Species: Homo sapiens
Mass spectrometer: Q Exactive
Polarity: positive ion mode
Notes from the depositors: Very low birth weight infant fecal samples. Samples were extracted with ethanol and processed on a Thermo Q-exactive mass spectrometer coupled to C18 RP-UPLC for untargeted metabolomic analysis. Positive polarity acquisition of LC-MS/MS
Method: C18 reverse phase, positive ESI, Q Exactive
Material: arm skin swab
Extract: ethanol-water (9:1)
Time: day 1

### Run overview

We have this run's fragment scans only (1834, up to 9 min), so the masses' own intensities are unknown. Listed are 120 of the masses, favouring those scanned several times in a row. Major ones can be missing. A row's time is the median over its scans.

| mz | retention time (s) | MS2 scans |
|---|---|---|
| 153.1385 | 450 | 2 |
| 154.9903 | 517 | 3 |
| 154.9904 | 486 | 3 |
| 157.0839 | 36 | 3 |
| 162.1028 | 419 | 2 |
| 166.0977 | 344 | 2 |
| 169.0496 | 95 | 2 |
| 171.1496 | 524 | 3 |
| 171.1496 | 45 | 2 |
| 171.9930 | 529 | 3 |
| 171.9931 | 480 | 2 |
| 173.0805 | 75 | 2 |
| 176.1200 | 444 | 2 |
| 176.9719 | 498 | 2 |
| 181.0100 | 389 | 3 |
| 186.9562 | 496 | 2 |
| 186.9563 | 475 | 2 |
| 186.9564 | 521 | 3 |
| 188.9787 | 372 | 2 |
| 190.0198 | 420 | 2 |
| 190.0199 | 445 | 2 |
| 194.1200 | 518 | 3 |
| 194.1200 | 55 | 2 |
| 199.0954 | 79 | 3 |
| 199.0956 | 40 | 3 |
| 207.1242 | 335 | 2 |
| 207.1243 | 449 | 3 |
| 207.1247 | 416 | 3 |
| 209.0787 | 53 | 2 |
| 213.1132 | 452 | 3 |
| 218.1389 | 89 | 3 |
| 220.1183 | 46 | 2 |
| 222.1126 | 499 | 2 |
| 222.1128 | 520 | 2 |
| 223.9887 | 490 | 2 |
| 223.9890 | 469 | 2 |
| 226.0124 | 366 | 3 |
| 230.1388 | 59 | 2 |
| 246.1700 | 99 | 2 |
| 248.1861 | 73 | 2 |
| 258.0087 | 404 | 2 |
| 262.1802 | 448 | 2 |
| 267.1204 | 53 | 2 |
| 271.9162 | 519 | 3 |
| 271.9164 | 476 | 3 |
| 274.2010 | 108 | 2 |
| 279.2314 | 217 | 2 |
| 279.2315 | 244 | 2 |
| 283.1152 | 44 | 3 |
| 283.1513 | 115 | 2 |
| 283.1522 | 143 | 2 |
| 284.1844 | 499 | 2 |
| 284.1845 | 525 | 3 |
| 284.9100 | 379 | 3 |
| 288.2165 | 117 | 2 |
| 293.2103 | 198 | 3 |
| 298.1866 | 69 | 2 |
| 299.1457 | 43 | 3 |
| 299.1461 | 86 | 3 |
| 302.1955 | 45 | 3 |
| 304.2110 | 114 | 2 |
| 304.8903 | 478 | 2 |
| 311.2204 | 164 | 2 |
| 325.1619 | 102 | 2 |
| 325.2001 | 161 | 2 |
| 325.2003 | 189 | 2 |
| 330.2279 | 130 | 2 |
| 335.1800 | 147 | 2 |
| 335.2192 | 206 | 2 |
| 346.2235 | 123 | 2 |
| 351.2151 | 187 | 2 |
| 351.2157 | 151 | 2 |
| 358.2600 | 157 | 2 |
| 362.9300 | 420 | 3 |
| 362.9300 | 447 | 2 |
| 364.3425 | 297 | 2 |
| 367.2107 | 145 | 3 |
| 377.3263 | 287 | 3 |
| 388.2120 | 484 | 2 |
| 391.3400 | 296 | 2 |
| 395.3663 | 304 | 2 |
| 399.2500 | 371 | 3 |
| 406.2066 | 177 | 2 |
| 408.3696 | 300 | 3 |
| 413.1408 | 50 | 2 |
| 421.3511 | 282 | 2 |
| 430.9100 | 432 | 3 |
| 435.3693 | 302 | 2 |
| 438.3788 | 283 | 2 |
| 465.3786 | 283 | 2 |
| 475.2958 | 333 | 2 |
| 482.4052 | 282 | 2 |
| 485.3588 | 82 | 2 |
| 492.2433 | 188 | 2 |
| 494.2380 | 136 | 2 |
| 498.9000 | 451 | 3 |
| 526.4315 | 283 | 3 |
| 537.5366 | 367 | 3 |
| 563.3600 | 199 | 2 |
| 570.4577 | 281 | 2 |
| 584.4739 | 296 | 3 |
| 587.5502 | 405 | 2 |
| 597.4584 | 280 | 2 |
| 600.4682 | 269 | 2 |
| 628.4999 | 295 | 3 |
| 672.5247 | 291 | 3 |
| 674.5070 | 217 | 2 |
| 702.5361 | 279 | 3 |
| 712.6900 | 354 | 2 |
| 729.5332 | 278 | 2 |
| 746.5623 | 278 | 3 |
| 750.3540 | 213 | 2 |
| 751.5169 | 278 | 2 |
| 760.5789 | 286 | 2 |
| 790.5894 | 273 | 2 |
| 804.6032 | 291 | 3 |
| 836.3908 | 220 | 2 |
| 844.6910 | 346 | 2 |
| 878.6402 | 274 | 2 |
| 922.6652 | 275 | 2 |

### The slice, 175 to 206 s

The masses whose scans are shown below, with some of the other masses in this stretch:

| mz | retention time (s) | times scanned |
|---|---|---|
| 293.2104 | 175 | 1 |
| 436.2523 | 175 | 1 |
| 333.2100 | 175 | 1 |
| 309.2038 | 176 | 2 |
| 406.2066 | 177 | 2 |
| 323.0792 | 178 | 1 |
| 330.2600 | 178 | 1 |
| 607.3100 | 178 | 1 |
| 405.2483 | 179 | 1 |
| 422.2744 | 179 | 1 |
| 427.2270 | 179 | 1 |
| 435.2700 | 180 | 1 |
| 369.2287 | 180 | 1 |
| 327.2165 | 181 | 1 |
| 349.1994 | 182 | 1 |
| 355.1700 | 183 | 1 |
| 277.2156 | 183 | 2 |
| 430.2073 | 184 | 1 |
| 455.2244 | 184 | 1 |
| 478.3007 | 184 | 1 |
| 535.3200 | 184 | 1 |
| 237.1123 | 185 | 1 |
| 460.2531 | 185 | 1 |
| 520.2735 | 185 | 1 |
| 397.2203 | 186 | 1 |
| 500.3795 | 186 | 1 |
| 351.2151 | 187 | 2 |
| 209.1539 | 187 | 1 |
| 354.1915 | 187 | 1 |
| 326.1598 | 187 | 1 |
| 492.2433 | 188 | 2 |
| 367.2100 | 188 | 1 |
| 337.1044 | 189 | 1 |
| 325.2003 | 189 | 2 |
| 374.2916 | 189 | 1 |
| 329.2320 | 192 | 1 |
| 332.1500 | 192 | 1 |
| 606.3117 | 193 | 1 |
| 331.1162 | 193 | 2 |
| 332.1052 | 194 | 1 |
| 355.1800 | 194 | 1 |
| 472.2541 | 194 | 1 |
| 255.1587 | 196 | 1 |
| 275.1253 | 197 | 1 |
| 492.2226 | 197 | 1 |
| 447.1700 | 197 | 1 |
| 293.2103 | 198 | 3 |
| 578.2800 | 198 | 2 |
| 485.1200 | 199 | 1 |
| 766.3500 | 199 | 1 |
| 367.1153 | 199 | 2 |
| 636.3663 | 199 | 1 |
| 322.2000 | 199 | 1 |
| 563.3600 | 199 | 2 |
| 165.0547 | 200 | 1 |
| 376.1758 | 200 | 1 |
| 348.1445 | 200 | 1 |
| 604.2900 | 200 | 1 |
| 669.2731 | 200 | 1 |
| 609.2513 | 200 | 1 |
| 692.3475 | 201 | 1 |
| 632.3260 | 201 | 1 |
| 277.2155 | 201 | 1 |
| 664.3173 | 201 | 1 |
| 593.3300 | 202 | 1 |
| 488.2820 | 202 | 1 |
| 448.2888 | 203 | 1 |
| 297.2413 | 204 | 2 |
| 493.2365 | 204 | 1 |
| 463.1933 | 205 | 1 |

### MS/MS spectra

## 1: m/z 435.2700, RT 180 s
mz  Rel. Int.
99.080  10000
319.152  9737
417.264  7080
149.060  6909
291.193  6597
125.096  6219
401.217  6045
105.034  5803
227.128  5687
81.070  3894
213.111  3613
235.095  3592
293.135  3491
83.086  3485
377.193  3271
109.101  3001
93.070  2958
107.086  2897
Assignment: Fragments with one fitting formula: 109.101 C8H13+, 107.086 C8H11+, 93.070 C7H9+, 83.086 C6H11+, 81.070 C6H9+. No confident formula. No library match.

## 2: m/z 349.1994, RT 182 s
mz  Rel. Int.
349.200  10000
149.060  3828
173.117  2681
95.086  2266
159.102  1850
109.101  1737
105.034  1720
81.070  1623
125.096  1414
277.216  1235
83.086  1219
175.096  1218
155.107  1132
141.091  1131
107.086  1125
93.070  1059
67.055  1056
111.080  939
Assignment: Ion formula probably C18H30NaO5+.
Assigned peaks: 349.200 C18H30NaO5+ precursor; 175.096 C8H15O4+; 173.117 C9H17O3+; 159.102 C8H15O3+; 155.107 C9H15O2+; 149.060 C9H9O2+; 141.091 C8H13O2+; 125.096 C8H13O+; 111.080 C7H11O+; 109.101 C8H13+; 107.086 C8H11+; 105.034 C7H5O+; 95.086 C7H11+; 93.070 C7H9+; 83.086 C6H11+; 81.070 C6H9+; 67.055 C5H7+

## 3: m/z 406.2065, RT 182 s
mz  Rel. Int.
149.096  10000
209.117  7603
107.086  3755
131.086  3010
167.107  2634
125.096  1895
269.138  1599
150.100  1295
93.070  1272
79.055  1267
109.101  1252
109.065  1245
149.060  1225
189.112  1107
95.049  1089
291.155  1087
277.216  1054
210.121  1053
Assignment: Likely formula C18H28O9 ([M+NH4]+, ion C18H32NO9+).
Assigned peaks: 269.138 C14H21O5+; 209.117 C12H17O3+; 189.112 C9H17O4+; 167.107 C10H15O2+; 149.096 C10H13O+; 149.060 C9H9O2+; 131.086 C10H11+; 125.096 C8H13O+; 109.101 C8H13+; 109.065 C7H9O+; 107.086 C8H11+; 95.049 C6H7O+; 93.070 C7H9+; 79.055 C6H7+

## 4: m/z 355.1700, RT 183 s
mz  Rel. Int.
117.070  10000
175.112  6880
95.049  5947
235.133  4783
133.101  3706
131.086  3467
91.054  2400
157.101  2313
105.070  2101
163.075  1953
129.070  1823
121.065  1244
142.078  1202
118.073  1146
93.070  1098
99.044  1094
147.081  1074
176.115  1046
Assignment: Fragments with one fitting formula: 157.101 C12H13+, 133.101 C10H13+, 131.086 C10H11+, 129.070 C10H9+, 117.070 C9H9+, 105.070 C8H9+, 93.070 C7H9+, 91.054 C7H7+. No confident formula. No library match.

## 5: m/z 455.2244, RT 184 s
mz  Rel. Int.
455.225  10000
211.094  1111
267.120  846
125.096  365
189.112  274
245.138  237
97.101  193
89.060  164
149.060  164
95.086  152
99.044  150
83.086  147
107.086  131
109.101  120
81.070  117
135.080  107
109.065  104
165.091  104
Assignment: Ion formula probably C21H36NaO9+.
Assigned peaks: 455.225 C21H36NaO9+ precursor; 267.120 C12H20NaO5+; 211.094 C9H16NaO4+; 189.112 C9H17O4+; 165.091 C10H13O2+; 149.060 C9H9O2+; 135.080 C9H11O+; 125.096 C8H13O+; 109.101 C8H13+; 109.065 C7H9O+; 107.086 C8H11+; 99.044 C5H7O2+; 97.101 C7H13+; 95.086 C7H11+; 89.060 C4H9O2+; 83.086 C6H11+; 81.070 C6H9+

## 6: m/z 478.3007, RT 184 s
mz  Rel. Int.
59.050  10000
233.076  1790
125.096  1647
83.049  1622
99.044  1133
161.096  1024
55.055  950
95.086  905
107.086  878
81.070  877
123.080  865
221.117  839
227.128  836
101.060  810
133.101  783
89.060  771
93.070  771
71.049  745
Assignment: Likely formula C23H40O9 ([M+NH4]+, ion C23H44NO9+).
Assigned peaks: 227.128 C12H19O4+; 221.117 C13H17O3+; 161.096 C11H13O+; 133.101 C10H13+; 125.096 C8H13O+; 123.080 C8H11O+; 107.086 C8H11+; 101.060 C5H9O2+; 99.044 C5H7O2+; 95.086 C7H11+; 93.070 C7H9+; 89.060 C4H9O2+; 83.049 C5H7O+; 81.070 C6H9+; 71.049 C4H7O+; 59.050 C3H7O+; 55.055 C4H7+

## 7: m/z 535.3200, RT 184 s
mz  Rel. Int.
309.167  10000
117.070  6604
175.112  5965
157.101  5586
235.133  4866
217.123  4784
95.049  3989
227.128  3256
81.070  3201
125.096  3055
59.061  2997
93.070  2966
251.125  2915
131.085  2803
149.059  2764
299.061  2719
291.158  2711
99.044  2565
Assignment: Fragments with one fitting formula: 157.101 C12H13+, 131.085 C10H11+, 117.070 C9H9+, 93.070 C7H9+, 81.070 C6H9+, 59.061 C2H7N2+. No confident formula. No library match.

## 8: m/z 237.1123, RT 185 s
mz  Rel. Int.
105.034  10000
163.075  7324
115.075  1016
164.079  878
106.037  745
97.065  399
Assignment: Likely formula C13H16O4 ([M+H]+, ion C13H17O4+). Likely class: Benzene and substituted derivatives. This scan alone may not settle the call.
Assigned peaks: 163.075 C10H11O2+ (loss of C3H6O2); 115.075 C6H11O2+; 105.034 C7H5O+

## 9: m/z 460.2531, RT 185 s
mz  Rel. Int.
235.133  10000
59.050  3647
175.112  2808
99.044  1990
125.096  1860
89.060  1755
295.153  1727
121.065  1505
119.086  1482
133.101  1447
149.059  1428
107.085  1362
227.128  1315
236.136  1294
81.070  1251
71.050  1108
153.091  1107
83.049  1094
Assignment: Ion formula probably C22H38NO9+.
Assigned peaks: 295.153 C16H23O5+; 235.133 C14H19O3+; 227.128 C12H19O4+; 175.112 C12H15O+; 153.091 C9H13O2+; 149.059 C9H9O2+; 133.101 C10H13+; 125.096 C8H13O+; 121.065 C8H9O+; 119.086 C9H11+; 107.085 C8H11+; 99.044 C5H7O2+; 89.060 C4H9O2+; 83.049 C5H7O+; 81.070 C6H9+; 71.050 C4H7O+; 59.050 C3H7O+

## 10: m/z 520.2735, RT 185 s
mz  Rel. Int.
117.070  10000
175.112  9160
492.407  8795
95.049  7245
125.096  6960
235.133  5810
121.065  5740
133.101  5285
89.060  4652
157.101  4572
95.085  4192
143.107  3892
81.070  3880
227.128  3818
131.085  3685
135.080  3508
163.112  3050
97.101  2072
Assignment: Fragments with one fitting formula: 157.101 C12H13+, 133.101 C10H13+, 131.085 C10H11+, 117.070 C9H9+, 97.101 C7H13+, 95.085 C7H11+, 89.060 C4H9O2+, 81.070 C6H9+. No confident formula. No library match.

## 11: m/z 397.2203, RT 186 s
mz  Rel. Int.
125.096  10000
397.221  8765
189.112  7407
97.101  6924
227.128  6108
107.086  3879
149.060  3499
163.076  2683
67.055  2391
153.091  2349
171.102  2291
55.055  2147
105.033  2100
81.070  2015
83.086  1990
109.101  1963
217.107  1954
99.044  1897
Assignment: Ion formula probably C19H34NaO7+. The call may need more than this one scan.
Assigned peaks: 397.221 C19H34NaO7+ precursor; 227.128 C12H19O4+; 189.112 C9H17O4+; 171.102 C9H15O3+; 163.076 C10H11O2+; 153.091 C9H13O2+; 149.060 C9H9O2+; 125.096 C8H13O+; 109.101 C8H13+; 107.086 C8H11+; 105.033 C7H5O+; 99.044 C5H7O2+; 97.101 C7H13+; 83.086 C6H11+; 81.070 C6H9+; 67.055 C5H7+; 55.055 C4H7+

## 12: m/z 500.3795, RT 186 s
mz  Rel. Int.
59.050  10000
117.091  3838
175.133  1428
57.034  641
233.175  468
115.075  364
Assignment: Likely PPG (8), CC(O)COC(C)COC(C)COC(C)COC(C)COC(C)COC(C)COC(C)CO (C24H50O9, [M+NH4]+).
Chance of each structure for C24H50O9 [M+NH4]+: 0.72 PPG (8), CC(O)COC(C)COC(C)COC(C)COC(C)COC(C)COC(C)COC(C)CO; 0.06 CC(O)COC(C)COC(C)COC(C)COCC(C)OCC(C)OCC(C)OCC(C)O; 0.22 other
Assigned peaks: 233.175 C12H25O4+; 175.133 C9H19O3+; 117.091 C6H13O2+; 59.050 C3H7O+; 57.034 C3H5O+

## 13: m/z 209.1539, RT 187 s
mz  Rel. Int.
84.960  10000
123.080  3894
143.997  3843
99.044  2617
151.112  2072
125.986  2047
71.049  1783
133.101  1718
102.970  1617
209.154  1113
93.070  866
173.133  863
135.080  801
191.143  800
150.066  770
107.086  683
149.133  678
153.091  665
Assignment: Likely formula C13H20O2 ([M+H]+, ion C13H21O2+). Some main peaks are unassigned, so the spectrum may be mixed.

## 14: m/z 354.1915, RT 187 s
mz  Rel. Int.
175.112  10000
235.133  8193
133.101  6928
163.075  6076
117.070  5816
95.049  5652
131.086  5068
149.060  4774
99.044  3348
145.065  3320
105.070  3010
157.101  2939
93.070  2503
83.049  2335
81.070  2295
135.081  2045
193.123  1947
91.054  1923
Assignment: Ion formula probably C16H29NNaO6+. This ion alone may not settle the call.
Assigned peaks: 235.133 C14H19O3+; 193.123 C12H17O2+; 175.112 C12H15O+; 163.075 C10H11O2+; 157.101 C12H13+; 149.060 C9H9O2+; 145.065 C10H9O+; 135.081 C9H11O+; 133.101 C10H13+; 131.086 C10H11+; 117.070 C9H9+; 105.070 C8H9+; 99.044 C5H7O2+; 95.049 C6H7O+; 93.070 C7H9+; 91.054 C7H7+; 83.049 C5H7O+; 81.070 C6H9+

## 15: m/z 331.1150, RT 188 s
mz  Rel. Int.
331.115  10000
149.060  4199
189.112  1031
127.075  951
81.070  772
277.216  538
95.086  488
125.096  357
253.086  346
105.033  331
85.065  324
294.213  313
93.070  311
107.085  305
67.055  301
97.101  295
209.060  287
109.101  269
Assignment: Fragments with one fitting formula: 109.101 C8H13+, 107.085 C8H11+, 97.101 C7H13+, 95.086 C7H11+, 93.070 C7H9+, 81.070 C6H9+, 67.055 C5H7+. Tentative formulas, best first: C16H18F3O4+, score 0.12; C16H20NaO6+, score 0.10. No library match.

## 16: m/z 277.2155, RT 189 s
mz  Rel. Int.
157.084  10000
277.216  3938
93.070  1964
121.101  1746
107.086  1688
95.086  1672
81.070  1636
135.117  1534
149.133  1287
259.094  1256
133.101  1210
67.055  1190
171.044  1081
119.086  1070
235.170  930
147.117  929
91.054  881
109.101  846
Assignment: The ion is C18H29O2+.
Assigned peaks: 277.216 C18H29O2+ precursor; 235.170 C15H23O2+ (loss of C3H6); 149.133 C11H17+; 147.117 C11H15+; 135.117 C10H15+; 133.101 C10H13+; 121.101 C9H13+; 119.086 C9H11+; 109.101 C8H13+; 107.086 C8H11+; 95.086 C7H11+; 93.070 C7H9+; 91.054 C7H7+; 81.070 C6H9+; 67.055 C5H7+

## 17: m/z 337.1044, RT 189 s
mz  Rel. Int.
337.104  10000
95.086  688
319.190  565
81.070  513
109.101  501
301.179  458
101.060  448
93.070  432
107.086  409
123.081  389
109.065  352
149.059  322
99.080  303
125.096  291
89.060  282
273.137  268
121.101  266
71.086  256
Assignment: Ion formula probably C18H18NaO5+. This ion alone may not settle the call.
Assigned peaks: 337.104 C18H18NaO5+ precursor; 149.059 C9H9O2+; 125.096 C8H13O+; 123.081 C8H11O+; 121.101 C9H13+; 109.101 C8H13+; 109.065 C7H9O+; 107.086 C8H11+; 101.060 C5H9O2+; 99.080 C6H11O+; 95.086 C7H11+; 93.070 C7H9+; 81.070 C6H9+; 71.086 C5H11+

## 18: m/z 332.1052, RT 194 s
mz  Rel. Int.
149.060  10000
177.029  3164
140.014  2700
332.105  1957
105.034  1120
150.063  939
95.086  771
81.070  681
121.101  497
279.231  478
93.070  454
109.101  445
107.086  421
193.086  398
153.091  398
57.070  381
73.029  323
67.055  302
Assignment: Ion formula probably C12H24NNaO4PS+. This ion alone may not settle the call.

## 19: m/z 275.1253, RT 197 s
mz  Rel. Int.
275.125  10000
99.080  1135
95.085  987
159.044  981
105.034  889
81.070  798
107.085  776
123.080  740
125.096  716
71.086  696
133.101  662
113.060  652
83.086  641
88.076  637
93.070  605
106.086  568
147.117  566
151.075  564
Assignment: Likely formula C14H20O4 ([M+Na]+, ion C14H20NaO4+).
Assigned peaks: 275.125 C14H20NaO4+ precursor; 151.075 C9H11O2+; 147.117 C11H15+; 133.101 C10H13+; 125.096 C8H13O+; 123.080 C8H11O+; 113.060 C6H9O2+; 107.085 C8H11+; 105.034 C7H5O+; 99.080 C6H11O+; 95.085 C7H11+; 93.070 C7H9+; 83.086 C6H11+; 81.070 C6H9+; 71.086 C5H11+

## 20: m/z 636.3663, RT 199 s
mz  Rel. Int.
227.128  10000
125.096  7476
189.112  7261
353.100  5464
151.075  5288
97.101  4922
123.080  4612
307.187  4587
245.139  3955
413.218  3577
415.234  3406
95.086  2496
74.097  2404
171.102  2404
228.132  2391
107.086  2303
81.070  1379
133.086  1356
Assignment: Fragments with one fitting formula: 107.086 C8H11+, 97.101 C7H13+, 95.086 C7H11+, 81.070 C6H9+, 74.097 C4H12N+. No confident formula. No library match.

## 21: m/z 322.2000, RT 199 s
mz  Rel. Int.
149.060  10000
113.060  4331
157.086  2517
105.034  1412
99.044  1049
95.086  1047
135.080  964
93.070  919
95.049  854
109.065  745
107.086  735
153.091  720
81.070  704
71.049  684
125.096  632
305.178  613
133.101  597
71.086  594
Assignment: Fragments with one fitting formula: 133.101 C10H13+, 107.086 C8H11+, 95.086 C7H11+, 93.070 C7H9+, 81.070 C6H9+, 71.086 C5H11+. Tentative formulas, best first: C18H28NO4+, score 0.43. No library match.

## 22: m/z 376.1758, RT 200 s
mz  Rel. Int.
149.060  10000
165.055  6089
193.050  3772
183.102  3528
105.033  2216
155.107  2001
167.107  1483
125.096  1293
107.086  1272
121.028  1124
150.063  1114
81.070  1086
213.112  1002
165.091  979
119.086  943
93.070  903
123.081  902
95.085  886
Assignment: Ion formula probably C20H26NO6+. This scan alone may not settle the call.
Assigned peaks: 213.112 C11H17O4+; 193.050 C10H9O4+; 183.102 C10H15O3+; 167.107 C10H15O2+; 165.091 C10H13O2+; 165.055 C9H9O3+; 155.107 C9H15O2+; 149.060 C9H9O2+; 125.096 C8H13O+; 123.081 C8H11O+; 121.028 C7H5O2+; 119.086 C9H11+; 107.086 C8H11+; 105.033 C7H5O+; 95.085 C7H11+; 93.070 C7H9+; 81.070 C6H9+

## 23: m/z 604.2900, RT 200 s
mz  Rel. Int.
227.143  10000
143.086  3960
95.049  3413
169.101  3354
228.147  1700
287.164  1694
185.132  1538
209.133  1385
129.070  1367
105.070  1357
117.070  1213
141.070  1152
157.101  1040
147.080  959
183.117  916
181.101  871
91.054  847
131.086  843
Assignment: Fragments with one fitting formula: 169.101 C13H13+, 157.101 C12H13+, 143.086 C11H11+, 141.070 C11H9+, 131.086 C10H11+, 129.070 C10H9+, 117.070 C9H9+, 105.070 C8H9+, 91.054 C7H7+. Tentative formulas, best first: C35H42NO8+, score 0.16. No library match.

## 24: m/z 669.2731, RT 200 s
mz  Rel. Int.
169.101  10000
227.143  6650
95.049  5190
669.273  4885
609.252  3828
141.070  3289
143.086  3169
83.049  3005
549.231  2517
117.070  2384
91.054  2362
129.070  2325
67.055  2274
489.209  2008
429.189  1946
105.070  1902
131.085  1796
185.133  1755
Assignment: Likely formula C30H46O15 ([M+Na]+, ion C30H46NaO15+). This ion alone may not settle the call.
Assigned peaks: 669.273 C30H46NaO15+ precursor; 609.252 C28H42NaO13+ (loss of C2H4O2); 489.209 C24H34NaO9+; 429.189 C22H30NaO7+; 227.143 C16H19O+; 185.133 C14H17+; 169.101 C13H13+; 143.086 C11H11+; 141.070 C11H9+; 131.085 C10H11+; 129.070 C10H9+; 117.070 C9H9+; 105.070 C8H9+; 95.049 C6H7O+; 91.054 C7H7+; 83.049 C5H7O+; 67.055 C5H7+

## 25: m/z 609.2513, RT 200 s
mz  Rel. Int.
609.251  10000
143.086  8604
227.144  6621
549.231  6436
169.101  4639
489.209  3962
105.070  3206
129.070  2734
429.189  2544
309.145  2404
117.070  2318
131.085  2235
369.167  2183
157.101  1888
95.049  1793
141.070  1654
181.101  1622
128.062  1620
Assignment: Likely formula C28H42O13 ([M+Na]+, ion C28H42NaO13+).
Assigned peaks: 609.251 C28H42NaO13+ precursor; 549.231 C26H38NaO11+ (loss of C2H4O2); 429.189 C22H30NaO7+; 369.167 C20H26NaO5+; 309.145 C18H22NaO3+; 227.144 C16H19O+; 181.101 C14H13+; 169.101 C13H13+; 157.101 C12H13+; 143.086 C11H11+; 141.070 C11H9+; 131.085 C10H11+; 129.070 C10H9+; 128.062 C10H8+•; 117.070 C9H9+; 105.070 C8H9+; 95.049 C6H7O+

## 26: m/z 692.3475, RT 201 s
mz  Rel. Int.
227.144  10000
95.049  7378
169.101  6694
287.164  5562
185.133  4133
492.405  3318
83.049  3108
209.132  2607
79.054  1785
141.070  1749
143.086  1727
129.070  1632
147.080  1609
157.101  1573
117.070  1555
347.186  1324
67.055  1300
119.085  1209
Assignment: Fragments with one fitting formula: 169.101 C13H13+, 157.101 C12H13+, 143.086 C11H11+, 141.070 C11H9+, 129.070 C10H9+, 119.085 C9H11+, 117.070 C9H9+, 79.054 C6H7+, 67.055 C5H7+. Tentative formulas, best first: C32H54NO15+, score 0.10. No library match.

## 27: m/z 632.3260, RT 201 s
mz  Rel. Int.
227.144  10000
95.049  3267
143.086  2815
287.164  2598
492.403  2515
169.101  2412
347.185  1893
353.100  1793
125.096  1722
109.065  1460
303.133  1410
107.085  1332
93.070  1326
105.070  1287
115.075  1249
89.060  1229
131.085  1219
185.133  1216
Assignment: Likely formula C30H46O13 ([M+NH4]+, ion C30H50NO13+). This scan alone may not settle the call.
Assigned peaks: 347.185 C20H27O5+; 303.133 C13H21NO7+•; 287.164 C18H23O3+; 227.144 C16H19O+; 185.133 C14H17+; 169.101 C13H13+; 143.086 C11H11+; 131.085 C10H11+; 125.096 C8H13O+; 115.075 C6H11O2+; 109.065 C7H9O+; 107.085 C8H11+; 105.070 C8H9+; 95.049 C6H7O+; 93.070 C7H9+; 89.060 C4H9O2+

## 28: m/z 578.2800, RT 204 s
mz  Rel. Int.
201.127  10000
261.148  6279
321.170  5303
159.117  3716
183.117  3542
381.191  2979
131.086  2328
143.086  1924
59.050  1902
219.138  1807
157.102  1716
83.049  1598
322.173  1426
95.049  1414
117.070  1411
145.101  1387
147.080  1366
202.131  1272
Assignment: Ion formula probably C26H44NO13+.
Assigned peaks: 381.191 C20H29O7+; 321.170 C18H25O5+; 261.148 C16H21O3+; 219.138 C14H19O2+; 201.127 C14H17O+; 183.117 C14H15+; 159.117 C12H15+; 157.102 C12H13+; 147.080 C10H11O+; 145.101 C11H13+; 143.086 C11H11+; 131.086 C10H11+; 117.070 C9H9+; 95.049 C6H7O+; 83.049 C5H7O+; 59.050 C3H7O+

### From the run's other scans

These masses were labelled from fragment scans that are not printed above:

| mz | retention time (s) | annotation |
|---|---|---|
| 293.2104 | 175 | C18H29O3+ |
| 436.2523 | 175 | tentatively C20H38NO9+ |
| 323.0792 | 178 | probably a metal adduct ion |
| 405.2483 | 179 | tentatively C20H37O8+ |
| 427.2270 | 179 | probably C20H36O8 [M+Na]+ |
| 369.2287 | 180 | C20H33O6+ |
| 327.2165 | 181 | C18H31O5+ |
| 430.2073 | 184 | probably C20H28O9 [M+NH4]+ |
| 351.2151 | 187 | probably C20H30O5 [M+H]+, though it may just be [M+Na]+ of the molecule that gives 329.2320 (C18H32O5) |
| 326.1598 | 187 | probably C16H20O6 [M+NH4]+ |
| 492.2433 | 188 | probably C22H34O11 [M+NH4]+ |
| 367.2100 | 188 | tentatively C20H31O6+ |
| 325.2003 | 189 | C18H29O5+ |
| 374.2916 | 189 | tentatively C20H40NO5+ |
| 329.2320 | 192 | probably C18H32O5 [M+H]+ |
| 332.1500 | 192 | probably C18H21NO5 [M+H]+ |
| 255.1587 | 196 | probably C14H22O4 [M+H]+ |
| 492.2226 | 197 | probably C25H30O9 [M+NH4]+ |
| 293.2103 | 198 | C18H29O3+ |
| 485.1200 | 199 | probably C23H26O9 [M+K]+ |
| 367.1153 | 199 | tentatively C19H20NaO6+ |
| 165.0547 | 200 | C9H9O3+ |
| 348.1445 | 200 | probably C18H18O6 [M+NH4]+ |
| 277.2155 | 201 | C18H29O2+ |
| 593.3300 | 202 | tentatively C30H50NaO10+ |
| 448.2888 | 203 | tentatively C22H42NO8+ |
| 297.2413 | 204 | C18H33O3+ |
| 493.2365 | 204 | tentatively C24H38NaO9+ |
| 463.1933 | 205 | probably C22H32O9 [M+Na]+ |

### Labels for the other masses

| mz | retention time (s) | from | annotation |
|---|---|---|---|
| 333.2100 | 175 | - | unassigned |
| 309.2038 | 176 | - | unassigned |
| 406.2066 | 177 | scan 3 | probably C18H28O9 [M+NH4]+ |
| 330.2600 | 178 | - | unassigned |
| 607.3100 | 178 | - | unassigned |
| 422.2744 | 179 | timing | probably [M+NH4]+ of the molecule that gives 427.2270 (C20H36O8) |
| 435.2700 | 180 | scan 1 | unassigned |
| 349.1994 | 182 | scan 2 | tentatively C18H30NaO5+ |
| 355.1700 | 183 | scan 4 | unassigned |
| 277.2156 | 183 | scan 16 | C18H29O2+ |
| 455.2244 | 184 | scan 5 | tentatively C21H36NaO9+ |
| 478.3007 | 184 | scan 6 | probably C23H40O9 [M+NH4]+ |
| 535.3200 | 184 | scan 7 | unassigned |
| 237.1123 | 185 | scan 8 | probably C13H16O4 [M+H]+ |
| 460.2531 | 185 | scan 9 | tentatively C22H38NO9+ |
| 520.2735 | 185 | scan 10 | unassigned |
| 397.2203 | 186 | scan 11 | tentatively C19H34NaO7+ |
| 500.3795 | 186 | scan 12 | likely PPG (8), C24H50O9 [M+NH4]+, usually a lab contaminant |
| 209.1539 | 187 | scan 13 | probably C13H20O2 [M+H]+ (the spectrum may be mixed) |
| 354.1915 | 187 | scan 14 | tentatively C16H29NNaO6+ |
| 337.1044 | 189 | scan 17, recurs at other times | tentatively C18H18NaO5+ (perhaps background, or a peak's tail) |
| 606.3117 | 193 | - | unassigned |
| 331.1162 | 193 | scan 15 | unassigned |
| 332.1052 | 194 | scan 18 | tentatively C12H24NNaO4PS+ |
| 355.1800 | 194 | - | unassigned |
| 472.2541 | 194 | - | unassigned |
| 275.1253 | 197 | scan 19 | probably C14H20O4 [M+Na]+ |
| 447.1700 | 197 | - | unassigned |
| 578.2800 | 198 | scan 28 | tentatively C26H44NO13+ |
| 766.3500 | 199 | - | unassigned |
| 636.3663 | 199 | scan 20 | unassigned |
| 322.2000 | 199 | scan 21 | unassigned |
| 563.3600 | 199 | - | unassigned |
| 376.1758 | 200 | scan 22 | tentatively C20H26NO6+ |
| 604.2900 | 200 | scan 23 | unassigned |
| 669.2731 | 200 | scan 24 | probably C30H46O15 [M+Na]+ |
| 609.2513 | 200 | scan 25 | probably C28H42O13 [M+Na]+ |
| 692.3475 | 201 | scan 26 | unassigned |
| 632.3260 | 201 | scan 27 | probably C30H46O13 [M+NH4]+ |
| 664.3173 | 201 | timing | probably [M+NH4]+ of the molecule that gives 669.2731 (C30H46O15) |
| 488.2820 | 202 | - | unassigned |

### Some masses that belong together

- At 179 s, 2 masses probably come from one molecule, C20H36O8: 427.2270 [M+Na]+ and 422.2744 [M+NH4]+.
- At 200 s, 2 masses probably come from one molecule, C30H46O15: 669.2731 [M+Na]+ and 664.3173 [M+NH4]+.